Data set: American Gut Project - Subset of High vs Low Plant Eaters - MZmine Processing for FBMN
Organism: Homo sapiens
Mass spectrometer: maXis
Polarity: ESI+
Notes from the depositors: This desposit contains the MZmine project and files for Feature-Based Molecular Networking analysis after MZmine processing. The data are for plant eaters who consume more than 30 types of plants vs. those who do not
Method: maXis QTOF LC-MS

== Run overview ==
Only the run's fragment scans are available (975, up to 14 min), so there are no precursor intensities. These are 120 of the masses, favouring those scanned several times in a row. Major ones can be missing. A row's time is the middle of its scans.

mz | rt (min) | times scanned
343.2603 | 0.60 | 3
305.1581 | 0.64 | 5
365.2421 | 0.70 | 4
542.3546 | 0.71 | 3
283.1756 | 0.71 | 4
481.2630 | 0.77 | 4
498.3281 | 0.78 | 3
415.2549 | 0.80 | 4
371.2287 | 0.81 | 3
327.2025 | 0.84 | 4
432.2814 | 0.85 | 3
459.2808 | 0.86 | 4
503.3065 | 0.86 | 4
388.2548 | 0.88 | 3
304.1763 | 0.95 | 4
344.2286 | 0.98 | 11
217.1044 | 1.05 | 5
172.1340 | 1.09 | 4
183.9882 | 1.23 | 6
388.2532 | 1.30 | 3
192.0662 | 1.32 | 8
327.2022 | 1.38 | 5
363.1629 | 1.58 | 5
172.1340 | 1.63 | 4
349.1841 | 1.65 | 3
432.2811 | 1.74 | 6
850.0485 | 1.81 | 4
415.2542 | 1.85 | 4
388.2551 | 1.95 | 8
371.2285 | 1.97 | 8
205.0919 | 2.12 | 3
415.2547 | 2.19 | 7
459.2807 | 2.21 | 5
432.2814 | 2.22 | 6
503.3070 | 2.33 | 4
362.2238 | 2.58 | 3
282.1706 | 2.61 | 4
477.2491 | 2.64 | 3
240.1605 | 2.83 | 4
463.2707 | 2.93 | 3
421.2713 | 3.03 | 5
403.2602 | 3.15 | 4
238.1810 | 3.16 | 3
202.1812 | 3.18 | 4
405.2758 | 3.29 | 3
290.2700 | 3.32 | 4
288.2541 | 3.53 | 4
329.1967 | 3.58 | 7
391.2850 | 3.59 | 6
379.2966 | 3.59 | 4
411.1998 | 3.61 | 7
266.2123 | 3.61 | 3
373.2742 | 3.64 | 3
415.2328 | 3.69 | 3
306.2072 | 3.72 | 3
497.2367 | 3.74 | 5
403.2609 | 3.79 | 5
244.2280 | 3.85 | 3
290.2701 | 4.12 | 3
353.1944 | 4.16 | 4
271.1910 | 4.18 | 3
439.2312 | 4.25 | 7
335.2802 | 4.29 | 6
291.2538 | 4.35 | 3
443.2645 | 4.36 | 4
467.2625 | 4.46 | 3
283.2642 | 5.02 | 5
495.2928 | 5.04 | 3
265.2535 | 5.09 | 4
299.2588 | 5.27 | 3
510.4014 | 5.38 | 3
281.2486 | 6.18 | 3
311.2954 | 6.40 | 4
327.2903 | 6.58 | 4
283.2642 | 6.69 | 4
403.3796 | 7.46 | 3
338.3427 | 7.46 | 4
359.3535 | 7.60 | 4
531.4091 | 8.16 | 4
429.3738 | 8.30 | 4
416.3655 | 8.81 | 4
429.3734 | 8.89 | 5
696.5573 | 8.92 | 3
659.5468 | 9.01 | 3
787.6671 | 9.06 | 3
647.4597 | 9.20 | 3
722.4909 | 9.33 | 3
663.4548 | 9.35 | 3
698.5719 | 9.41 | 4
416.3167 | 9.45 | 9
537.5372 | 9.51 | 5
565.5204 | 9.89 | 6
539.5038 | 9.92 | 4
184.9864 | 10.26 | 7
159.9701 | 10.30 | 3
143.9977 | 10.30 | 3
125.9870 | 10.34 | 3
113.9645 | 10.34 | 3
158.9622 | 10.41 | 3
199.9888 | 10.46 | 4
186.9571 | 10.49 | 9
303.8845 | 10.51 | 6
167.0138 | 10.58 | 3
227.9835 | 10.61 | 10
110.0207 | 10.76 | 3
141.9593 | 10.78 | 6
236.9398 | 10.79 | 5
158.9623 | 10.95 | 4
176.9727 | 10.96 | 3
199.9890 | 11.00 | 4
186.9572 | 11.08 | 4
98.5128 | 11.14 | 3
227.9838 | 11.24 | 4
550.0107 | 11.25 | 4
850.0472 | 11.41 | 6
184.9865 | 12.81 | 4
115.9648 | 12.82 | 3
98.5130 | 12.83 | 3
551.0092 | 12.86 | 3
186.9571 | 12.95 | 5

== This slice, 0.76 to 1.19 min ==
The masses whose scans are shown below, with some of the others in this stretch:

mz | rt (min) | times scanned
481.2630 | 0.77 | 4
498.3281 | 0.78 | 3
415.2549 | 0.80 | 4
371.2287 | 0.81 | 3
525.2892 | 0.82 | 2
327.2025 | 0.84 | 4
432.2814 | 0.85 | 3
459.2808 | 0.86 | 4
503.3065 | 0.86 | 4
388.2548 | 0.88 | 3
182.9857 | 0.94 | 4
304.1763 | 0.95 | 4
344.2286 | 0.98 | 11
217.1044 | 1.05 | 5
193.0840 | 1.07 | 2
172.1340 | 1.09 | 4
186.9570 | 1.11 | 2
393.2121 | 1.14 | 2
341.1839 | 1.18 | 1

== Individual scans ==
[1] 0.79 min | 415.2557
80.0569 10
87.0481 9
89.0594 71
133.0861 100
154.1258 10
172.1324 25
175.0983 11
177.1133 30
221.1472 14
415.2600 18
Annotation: Tentatively Nonaethylene glycol, OCCOCCOCCOCCOCCOCCOCCOCCOCCO (C18H38O10, [M+H]+).
Annotated peaks:
- 133.0861 C6H13O3+
- 89.0594 C4H9O2+
Candidates for C18H38O10 [M+H]+, with the chance of each:
- Nonaethylene glycol, OCCOCCOCCOCCOCCOCCOCCOCCOCCO 0.60
- other 0.40

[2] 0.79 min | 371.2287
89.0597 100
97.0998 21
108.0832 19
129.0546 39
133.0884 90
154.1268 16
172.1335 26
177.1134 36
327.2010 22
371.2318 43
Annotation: Best ion formula, uncertain: C16H35O9+. A better scan would help confirm this. Much of the strong signal is not assigned to this ion.

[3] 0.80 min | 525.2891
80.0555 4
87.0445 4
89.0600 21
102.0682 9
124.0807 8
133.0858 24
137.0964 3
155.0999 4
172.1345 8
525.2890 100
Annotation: Likely undecaethylene glycol, OCCOCCOCCOCCOCCOCCOCCOCCOCCOCCOCCO (C22H46O12, [M+Na]+). Likely class: Organooxygen compounds. Another ion of the same compound would help confirm this.
Annotated peaks:
- 525.2890 precursor
- 137.0964 C9H13O+
- 133.0858 C6H13O3+
- 89.0600 C4H9O2+
- 87.0445 C4H7O2+

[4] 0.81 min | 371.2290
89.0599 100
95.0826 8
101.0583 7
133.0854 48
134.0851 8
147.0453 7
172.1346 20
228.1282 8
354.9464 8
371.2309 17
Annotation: Best ion formula, uncertain: C16H35O9+. A better scan would help confirm this.
Annotated peaks:
- 371.2309 precursor
- 133.0854 C6H13O3+
- 89.0599 C4H9O2+

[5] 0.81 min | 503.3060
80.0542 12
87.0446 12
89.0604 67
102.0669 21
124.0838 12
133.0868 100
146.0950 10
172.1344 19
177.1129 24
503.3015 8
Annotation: Elutes with scan 3, and the two masses fit one molecule, C22H46O12, as [M+Na]+ there and [M+H]+ here. That would make the ion C22H47O12+.

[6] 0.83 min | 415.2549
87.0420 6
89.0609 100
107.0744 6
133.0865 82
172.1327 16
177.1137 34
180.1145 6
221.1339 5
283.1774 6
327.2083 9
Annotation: Composition C18H39O10+; not identified further. A better scan would help confirm this.

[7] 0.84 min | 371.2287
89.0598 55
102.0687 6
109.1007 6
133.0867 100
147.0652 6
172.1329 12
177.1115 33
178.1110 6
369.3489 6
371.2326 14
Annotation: Best ion formula, uncertain: C16H35O9+. A better scan would help confirm this.

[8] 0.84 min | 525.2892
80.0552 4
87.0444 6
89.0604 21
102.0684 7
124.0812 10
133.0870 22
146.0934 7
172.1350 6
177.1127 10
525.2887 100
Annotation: Composition C22H46NaO12+; not identified further. Another ion of the same compound would help confirm this.

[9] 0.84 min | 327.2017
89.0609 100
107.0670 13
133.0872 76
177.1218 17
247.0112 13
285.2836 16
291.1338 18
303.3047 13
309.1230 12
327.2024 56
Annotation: Best ion formula, uncertain: C14H31O8+.

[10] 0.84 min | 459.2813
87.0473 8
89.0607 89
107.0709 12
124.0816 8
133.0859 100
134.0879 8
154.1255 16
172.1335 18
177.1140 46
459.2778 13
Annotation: Composition C20H43O11+; not identified further. A better scan would help confirm this.

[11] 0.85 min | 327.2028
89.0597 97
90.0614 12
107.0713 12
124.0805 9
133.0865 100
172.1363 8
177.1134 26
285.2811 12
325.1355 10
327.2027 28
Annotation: [M+H]+ of C14H30O8: heptaethylene glycol, OCCOCCOCCOCCOCCOCCOCCO. A better scan would help confirm this.
Annotated peaks:
- 327.2027 precursor
- 133.0865 C6H13O3+
- 89.0597 C4H9O2+
Candidates for C14H30O8 [M+H]+, with the chance of each:
- heptaethylene glycol, OCCOCCOCCOCCOCCOCCOCCO 0.93
- other 0.07

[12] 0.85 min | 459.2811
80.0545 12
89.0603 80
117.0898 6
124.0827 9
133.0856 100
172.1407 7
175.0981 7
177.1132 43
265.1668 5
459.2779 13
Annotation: Likely decaethylene glycol, OCCOCCOCCOCCOCCOCCOCCOCCOCCOCCO (C20H42O11, [M+H]+). Likely class: Organooxygen compounds. A better scan would help confirm this.
Annotated peaks:
- 459.2779 precursor
- 133.0856 C6H13O3+
- 117.0898 C6H13O2+
- 89.0603 C4H9O2+
Candidates for C20H42O11 [M+H]+, with the chance of each:
- decaethylene glycol, OCCOCCOCCOCCOCCOCCOCCOCCOCCOCCO 0.79
- other 0.21

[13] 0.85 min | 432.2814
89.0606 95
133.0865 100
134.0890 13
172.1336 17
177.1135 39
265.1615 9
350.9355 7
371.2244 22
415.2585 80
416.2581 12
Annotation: Elutes with scan 1, and the two masses fit one molecule, C18H38O10, as [M+H]+ there and [M+NH4]+ here. The ion is then C18H42NO10+.

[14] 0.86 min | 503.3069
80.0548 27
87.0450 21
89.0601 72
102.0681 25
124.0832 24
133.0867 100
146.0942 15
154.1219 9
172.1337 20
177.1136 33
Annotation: Appears at about the same time as scan 3, and the two masses fit one molecule, C22H46O12, as [M+Na]+ there and [M+H]+ here. The ion is then C22H47O12+.

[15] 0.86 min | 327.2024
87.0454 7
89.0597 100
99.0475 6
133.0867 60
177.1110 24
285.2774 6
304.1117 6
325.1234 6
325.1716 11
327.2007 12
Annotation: Tentatively heptaethylene glycol, OCCOCCOCCOCCOCCOCCOCCO (C14H30O8, [M+H]+).
Annotated peaks:
- 327.2007 precursor
- 177.1110 C8H17O4+
- 89.0597 C4H9O2+
Candidates for C14H30O8 [M+H]+, with the chance of each:
- heptaethylene glycol, OCCOCCOCCOCCOCCOCCOCCO 0.58
- other 0.42

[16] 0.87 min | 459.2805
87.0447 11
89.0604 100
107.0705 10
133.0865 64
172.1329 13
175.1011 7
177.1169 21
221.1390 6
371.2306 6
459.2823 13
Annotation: Likely decaethylene glycol, OCCOCCOCCOCCOCCOCCOCCOCCOCCOCCO (C20H42O11, [M+H]+). Likely class: Organooxygen compounds. A better scan would help confirm this.
Annotated peaks:
- 459.2823 precursor
- 221.1390 C10H21O5+
- 133.0865 C6H13O3+
- 107.0705 C4H11O3+
- 89.0604 C4H9O2+
- 87.0447 C4H7O2+
Candidates for C20H42O11 [M+H]+, with the chance of each:
- decaethylene glycol, OCCOCCOCCOCCOCCOCCOCCOCCOCCOCCO 0.75
- other 0.25

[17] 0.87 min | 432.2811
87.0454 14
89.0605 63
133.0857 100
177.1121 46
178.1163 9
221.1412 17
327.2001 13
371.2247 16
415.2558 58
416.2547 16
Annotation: Appears at about the same time as scan 1, and together they fit one molecule, C18H38O10, as [M+H]+ there and [M+NH4]+ here. Likely Nonaethylene glycol, OCCOCCOCCOCCOCCOCCOCCOCCOCCO (C18H38O10, [M+NH4]+).
Annotated peaks:
- 371.2247 C16H35O9+ loss of C2H7NO
- 327.2001 C14H31O8+
- 221.1412 C13H19NO2+•
- 177.1121 C8H17O4+
- 133.0857 C6H13O3+
- 89.0605 C4H9O2+
Candidates for C18H38O10 [M+NH4]+, with the chance of each:
- Nonaethylene glycol, OCCOCCOCCOCCOCCOCCOCCOCCOCCO 0.81
- other 0.19

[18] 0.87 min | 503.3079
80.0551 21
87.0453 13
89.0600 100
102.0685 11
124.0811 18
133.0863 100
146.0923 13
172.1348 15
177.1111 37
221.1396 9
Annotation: Appears at about the same time as scan 3, and together they fit one molecule, C22H46O12, as [M+Na]+ there and [M+H]+ here. Likely undecaethylene glycol, OCCOCCOCCOCCOCCOCCOCCOCCOCCOCCOCCO (C22H46O12, [M+H]+). A better scan would help confirm this.
Annotated peaks:
- 177.1111 C8H17O4+
- 133.0863 C6H13O3+
- 89.0600 C4H9O2+
Candidates for C22H46O12 [M+H]+, with the chance of each:
- undecaethylene glycol, OCCOCCOCCOCCOCCOCCOCCOCCOCCOCCOCCO 0.78
- other 0.22

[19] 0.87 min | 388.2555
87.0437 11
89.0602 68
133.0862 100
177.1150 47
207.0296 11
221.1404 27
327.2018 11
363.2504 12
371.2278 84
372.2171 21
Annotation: Best ion formula, uncertain: C16H38NO9+. A better scan would help confirm this.
Annotated peaks:
- 371.2278 C16H35O9+ loss of NH3
- 327.2018 C14H31O8+ loss of C2H7NO
- 177.1150 C11H15NO+•
- 133.0862 C6H13O3+
- 89.0602 C4H9O2+
- 87.0437 C4H7O2+

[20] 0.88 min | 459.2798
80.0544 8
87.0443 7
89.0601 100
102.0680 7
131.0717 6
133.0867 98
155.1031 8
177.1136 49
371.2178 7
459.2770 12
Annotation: Composition C20H43O11+; not identified further. A better scan would help confirm this.

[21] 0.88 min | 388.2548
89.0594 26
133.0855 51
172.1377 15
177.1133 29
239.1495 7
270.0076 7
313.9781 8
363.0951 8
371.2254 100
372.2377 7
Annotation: Best ion formula, uncertain: C16H38NO9+.
Annotated peaks:
- 371.2254 C16H35O9+ loss of NH3
- 239.1495 C10H23O6+
- 177.1133 C11H15NO+•
- 133.0855 C6H13O3+
- 89.0594 C4H9O2+

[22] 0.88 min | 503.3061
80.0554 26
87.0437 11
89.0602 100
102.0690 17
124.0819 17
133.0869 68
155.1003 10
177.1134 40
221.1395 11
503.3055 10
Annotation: Elutes with scan 3, and together they fit one molecule, C22H46O12, as [M+Na]+ there and [M+H]+ here. That would make the ion C22H47O12+.

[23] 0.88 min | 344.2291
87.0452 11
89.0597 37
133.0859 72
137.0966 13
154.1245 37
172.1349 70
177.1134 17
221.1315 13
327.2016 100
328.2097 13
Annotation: Tentatively heptaethylene glycol, OCCOCCOCCOCCOCCOCCOCCO (C14H30O8, [M+NH4]+). A better scan would help confirm this.
Annotated peaks:
- 327.2016 C14H31O8+ loss of NH3
- 177.1134 C11H15NO+•
- 137.0966 C9H13O+
- 133.0859 C6H13O3+
- 89.0597 C4H9O2+
Candidates for C14H30O8 [M+NH4]+, with the chance of each:
- heptaethylene glycol, OCCOCCOCCOCCOCCOCCOCCO 0.53
- other 0.47

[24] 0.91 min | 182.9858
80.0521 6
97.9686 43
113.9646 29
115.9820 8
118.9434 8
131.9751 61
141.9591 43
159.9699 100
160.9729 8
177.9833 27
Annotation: Likely inorganic or metal-containing ion.

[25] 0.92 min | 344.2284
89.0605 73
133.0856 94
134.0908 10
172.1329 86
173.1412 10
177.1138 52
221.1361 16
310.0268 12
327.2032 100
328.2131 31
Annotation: Best ion formula, uncertain: C14H34NO8+. A better scan would help confirm this.

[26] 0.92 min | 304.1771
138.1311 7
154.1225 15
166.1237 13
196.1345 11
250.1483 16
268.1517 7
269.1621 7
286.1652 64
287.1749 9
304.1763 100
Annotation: Likely formula C14H25NO6 ([M+H]+, ion C14H26NO6+). A better scan would help confirm this.
Annotated peaks:
- 304.1763 precursor
- 286.1652 C14H24NO5+ loss of H2O
- 269.1621 C14H23NO4+•
- 154.1225 C9H16NO+
Candidates for C14H25NO6 [M+H]+, with the chance of each:
- O=C(O)CC1(CNCC2(O)OCC(O)C2O)CCCCC1 (in silico) 0.13
- CC(C)CC1CC(=O)N(CC2(O)OCC(O)C(O)C2O)C1 0.03
- other 0.84

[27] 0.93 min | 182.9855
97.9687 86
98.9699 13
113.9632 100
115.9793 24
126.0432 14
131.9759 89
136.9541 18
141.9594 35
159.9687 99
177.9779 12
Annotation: Likely inorganic or metal-containing ion.

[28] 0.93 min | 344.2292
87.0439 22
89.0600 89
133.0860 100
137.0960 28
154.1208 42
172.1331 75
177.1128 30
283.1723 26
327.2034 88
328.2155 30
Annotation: Best ion formula, uncertain: C14H34NO8+. A better scan would help confirm this.
Annotated peaks:
- 177.1128 C8H17O4+
- 172.1331 C9H18NO2+
- 137.0960 C9H13O+
- 133.0860 C6H13O3+
- 89.0600 C4H9O2+
- 87.0439 C4H7O2+

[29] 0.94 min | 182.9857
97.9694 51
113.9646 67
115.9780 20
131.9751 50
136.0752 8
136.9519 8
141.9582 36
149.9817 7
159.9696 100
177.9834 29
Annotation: Likely inorganic or metal-containing ion.

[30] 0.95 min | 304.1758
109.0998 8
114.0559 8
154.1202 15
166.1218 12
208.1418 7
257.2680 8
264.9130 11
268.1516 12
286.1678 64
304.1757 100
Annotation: Composition C14H26NO6+; not identified further. A better scan would help confirm this.

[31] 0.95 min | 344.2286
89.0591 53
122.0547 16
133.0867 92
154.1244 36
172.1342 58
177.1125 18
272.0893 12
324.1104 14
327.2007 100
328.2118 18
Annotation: Tentatively heptaethylene glycol, OCCOCCOCCOCCOCCOCCOCCO (C14H30O8, [M+NH4]+).

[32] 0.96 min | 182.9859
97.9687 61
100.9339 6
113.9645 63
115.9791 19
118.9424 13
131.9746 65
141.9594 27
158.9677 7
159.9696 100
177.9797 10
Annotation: Likely inorganic or metal-containing ion.

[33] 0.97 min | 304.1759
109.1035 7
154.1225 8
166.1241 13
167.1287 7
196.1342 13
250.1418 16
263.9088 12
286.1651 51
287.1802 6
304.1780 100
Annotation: Losses from the precursor: H2O to 286.1651. Candidate ion formulas, none certain: C14H26NO6+ 0.82. If right, neutral C14H25NO6, [M+H]+. Assuming C14H26NO6+: fragment formulas: 286.1651 C14H24NO5+, 250.1418 C14H20NO3+, 154.1225 C9H16NO+.

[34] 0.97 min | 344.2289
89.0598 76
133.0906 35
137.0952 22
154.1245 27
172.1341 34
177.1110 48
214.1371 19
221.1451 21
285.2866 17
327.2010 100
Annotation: Composition C14H34NO8+; not identified further. A better scan would help confirm this.

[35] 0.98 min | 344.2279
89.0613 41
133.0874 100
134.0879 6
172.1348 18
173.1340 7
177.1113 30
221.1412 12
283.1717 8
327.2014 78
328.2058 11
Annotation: Best ion formula, uncertain: C14H34NO8+. A better scan would help confirm this.
Annotated peaks:
- 327.2014 C14H31O8+ loss of NH3
- 177.1113 C8H17O4+

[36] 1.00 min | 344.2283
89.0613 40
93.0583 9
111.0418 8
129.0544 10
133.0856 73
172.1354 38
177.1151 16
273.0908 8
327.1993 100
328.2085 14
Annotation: Tentatively heptaethylene glycol, OCCOCCOCCOCCOCCOCCOCCO (C14H30O8, [M+NH4]+).
Annotated peaks:
- 327.1993 C14H31O8+ loss of NH3
- 177.1151 C11H15NO+•
- 133.0856 C6H13O3+
- 129.0544 C6H9O3+
Candidates for C14H30O8 [M+NH4]+, with the chance of each:
- heptaethylene glycol, OCCOCCOCCOCCOCCOCCOCCO 0.58
- other 0.42

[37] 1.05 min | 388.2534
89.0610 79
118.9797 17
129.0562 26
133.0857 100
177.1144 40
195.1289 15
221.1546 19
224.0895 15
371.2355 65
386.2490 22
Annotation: Best ion formula, uncertain: C16H38NO9+. Much of the strong signal is not assigned to this ion.

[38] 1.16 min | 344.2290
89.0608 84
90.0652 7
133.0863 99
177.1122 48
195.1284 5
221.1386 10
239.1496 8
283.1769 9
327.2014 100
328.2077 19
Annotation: Tentatively heptaethylene glycol, OCCOCCOCCOCCOCCOCCOCCO (C14H30O8, [M+NH4]+). A better scan would help confirm this.
Annotated peaks:
- 327.2014 C14H31O8+ loss of NH3
- 239.1496 C10H23O6+
- 177.1122 C8H17O4+
- 133.0863 C6H13O3+
Candidates for C14H30O8 [M+NH4]+, with the chance of each:
- heptaethylene glycol, OCCOCCOCCOCCOCCOCCOCCO 0.52
- other 0.48

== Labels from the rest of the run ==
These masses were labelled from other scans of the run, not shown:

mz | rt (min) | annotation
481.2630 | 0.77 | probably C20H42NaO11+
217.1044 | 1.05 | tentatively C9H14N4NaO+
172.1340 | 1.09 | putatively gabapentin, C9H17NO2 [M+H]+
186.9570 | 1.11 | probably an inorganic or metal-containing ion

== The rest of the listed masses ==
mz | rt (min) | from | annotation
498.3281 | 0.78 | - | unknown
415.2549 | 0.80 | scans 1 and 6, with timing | probably [M+H]+ of the molecule that gives 432.2814 (likely Nonaethylene glycol), usually a lab contaminant
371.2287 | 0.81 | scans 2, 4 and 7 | tentatively C16H35O9+ (the spectrum may be mixed), in a PEG-type series, so probably a contaminant
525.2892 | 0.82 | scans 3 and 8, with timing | probably [M+Na]+ of the molecule that gives 503.3065 (likely undecaethylene glycol), usually a lab contaminant
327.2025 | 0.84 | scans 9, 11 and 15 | likely heptaethylene glycol, C14H30O8 [M+H]+, usually a lab contaminant
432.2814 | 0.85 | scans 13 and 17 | likely Nonaethylene glycol, C18H38O10 [M+NH4]+, usually a lab contaminant
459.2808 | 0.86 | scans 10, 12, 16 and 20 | likely decaethylene glycol, C20H42O11 [M+H]+, usually a lab contaminant
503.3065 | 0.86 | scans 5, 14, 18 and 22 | likely undecaethylene glycol, C22H46O12 [M+H]+, usually a lab contaminant
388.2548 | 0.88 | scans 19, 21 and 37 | tentatively C16H38NO9+
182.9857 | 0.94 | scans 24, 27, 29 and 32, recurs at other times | probably an inorganic or metal-containing ion (perhaps background, or a peak's tail)
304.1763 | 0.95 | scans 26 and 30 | probably C14H25NO6 [M+H]+
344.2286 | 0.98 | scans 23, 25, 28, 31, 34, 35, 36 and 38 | tentatively heptaethylene glycol, C14H30O8 [M+NH4]+, usually a lab contaminant
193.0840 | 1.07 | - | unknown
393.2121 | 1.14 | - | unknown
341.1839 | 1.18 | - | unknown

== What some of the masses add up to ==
- At 0.85 min, 2 masses probably come from one molecule, likely Nonaethylene glycol (C18H38O10), usually a lab contaminant: 432.2814 [M+NH4]+ and 415.2549 [M+H]+.
- At 0.86 min, 2 masses probably come from one molecule, likely undecaethylene glycol (C22H46O12), usually a lab contaminant: 503.3065 [M+H]+ and 525.2892 [M+Na]+.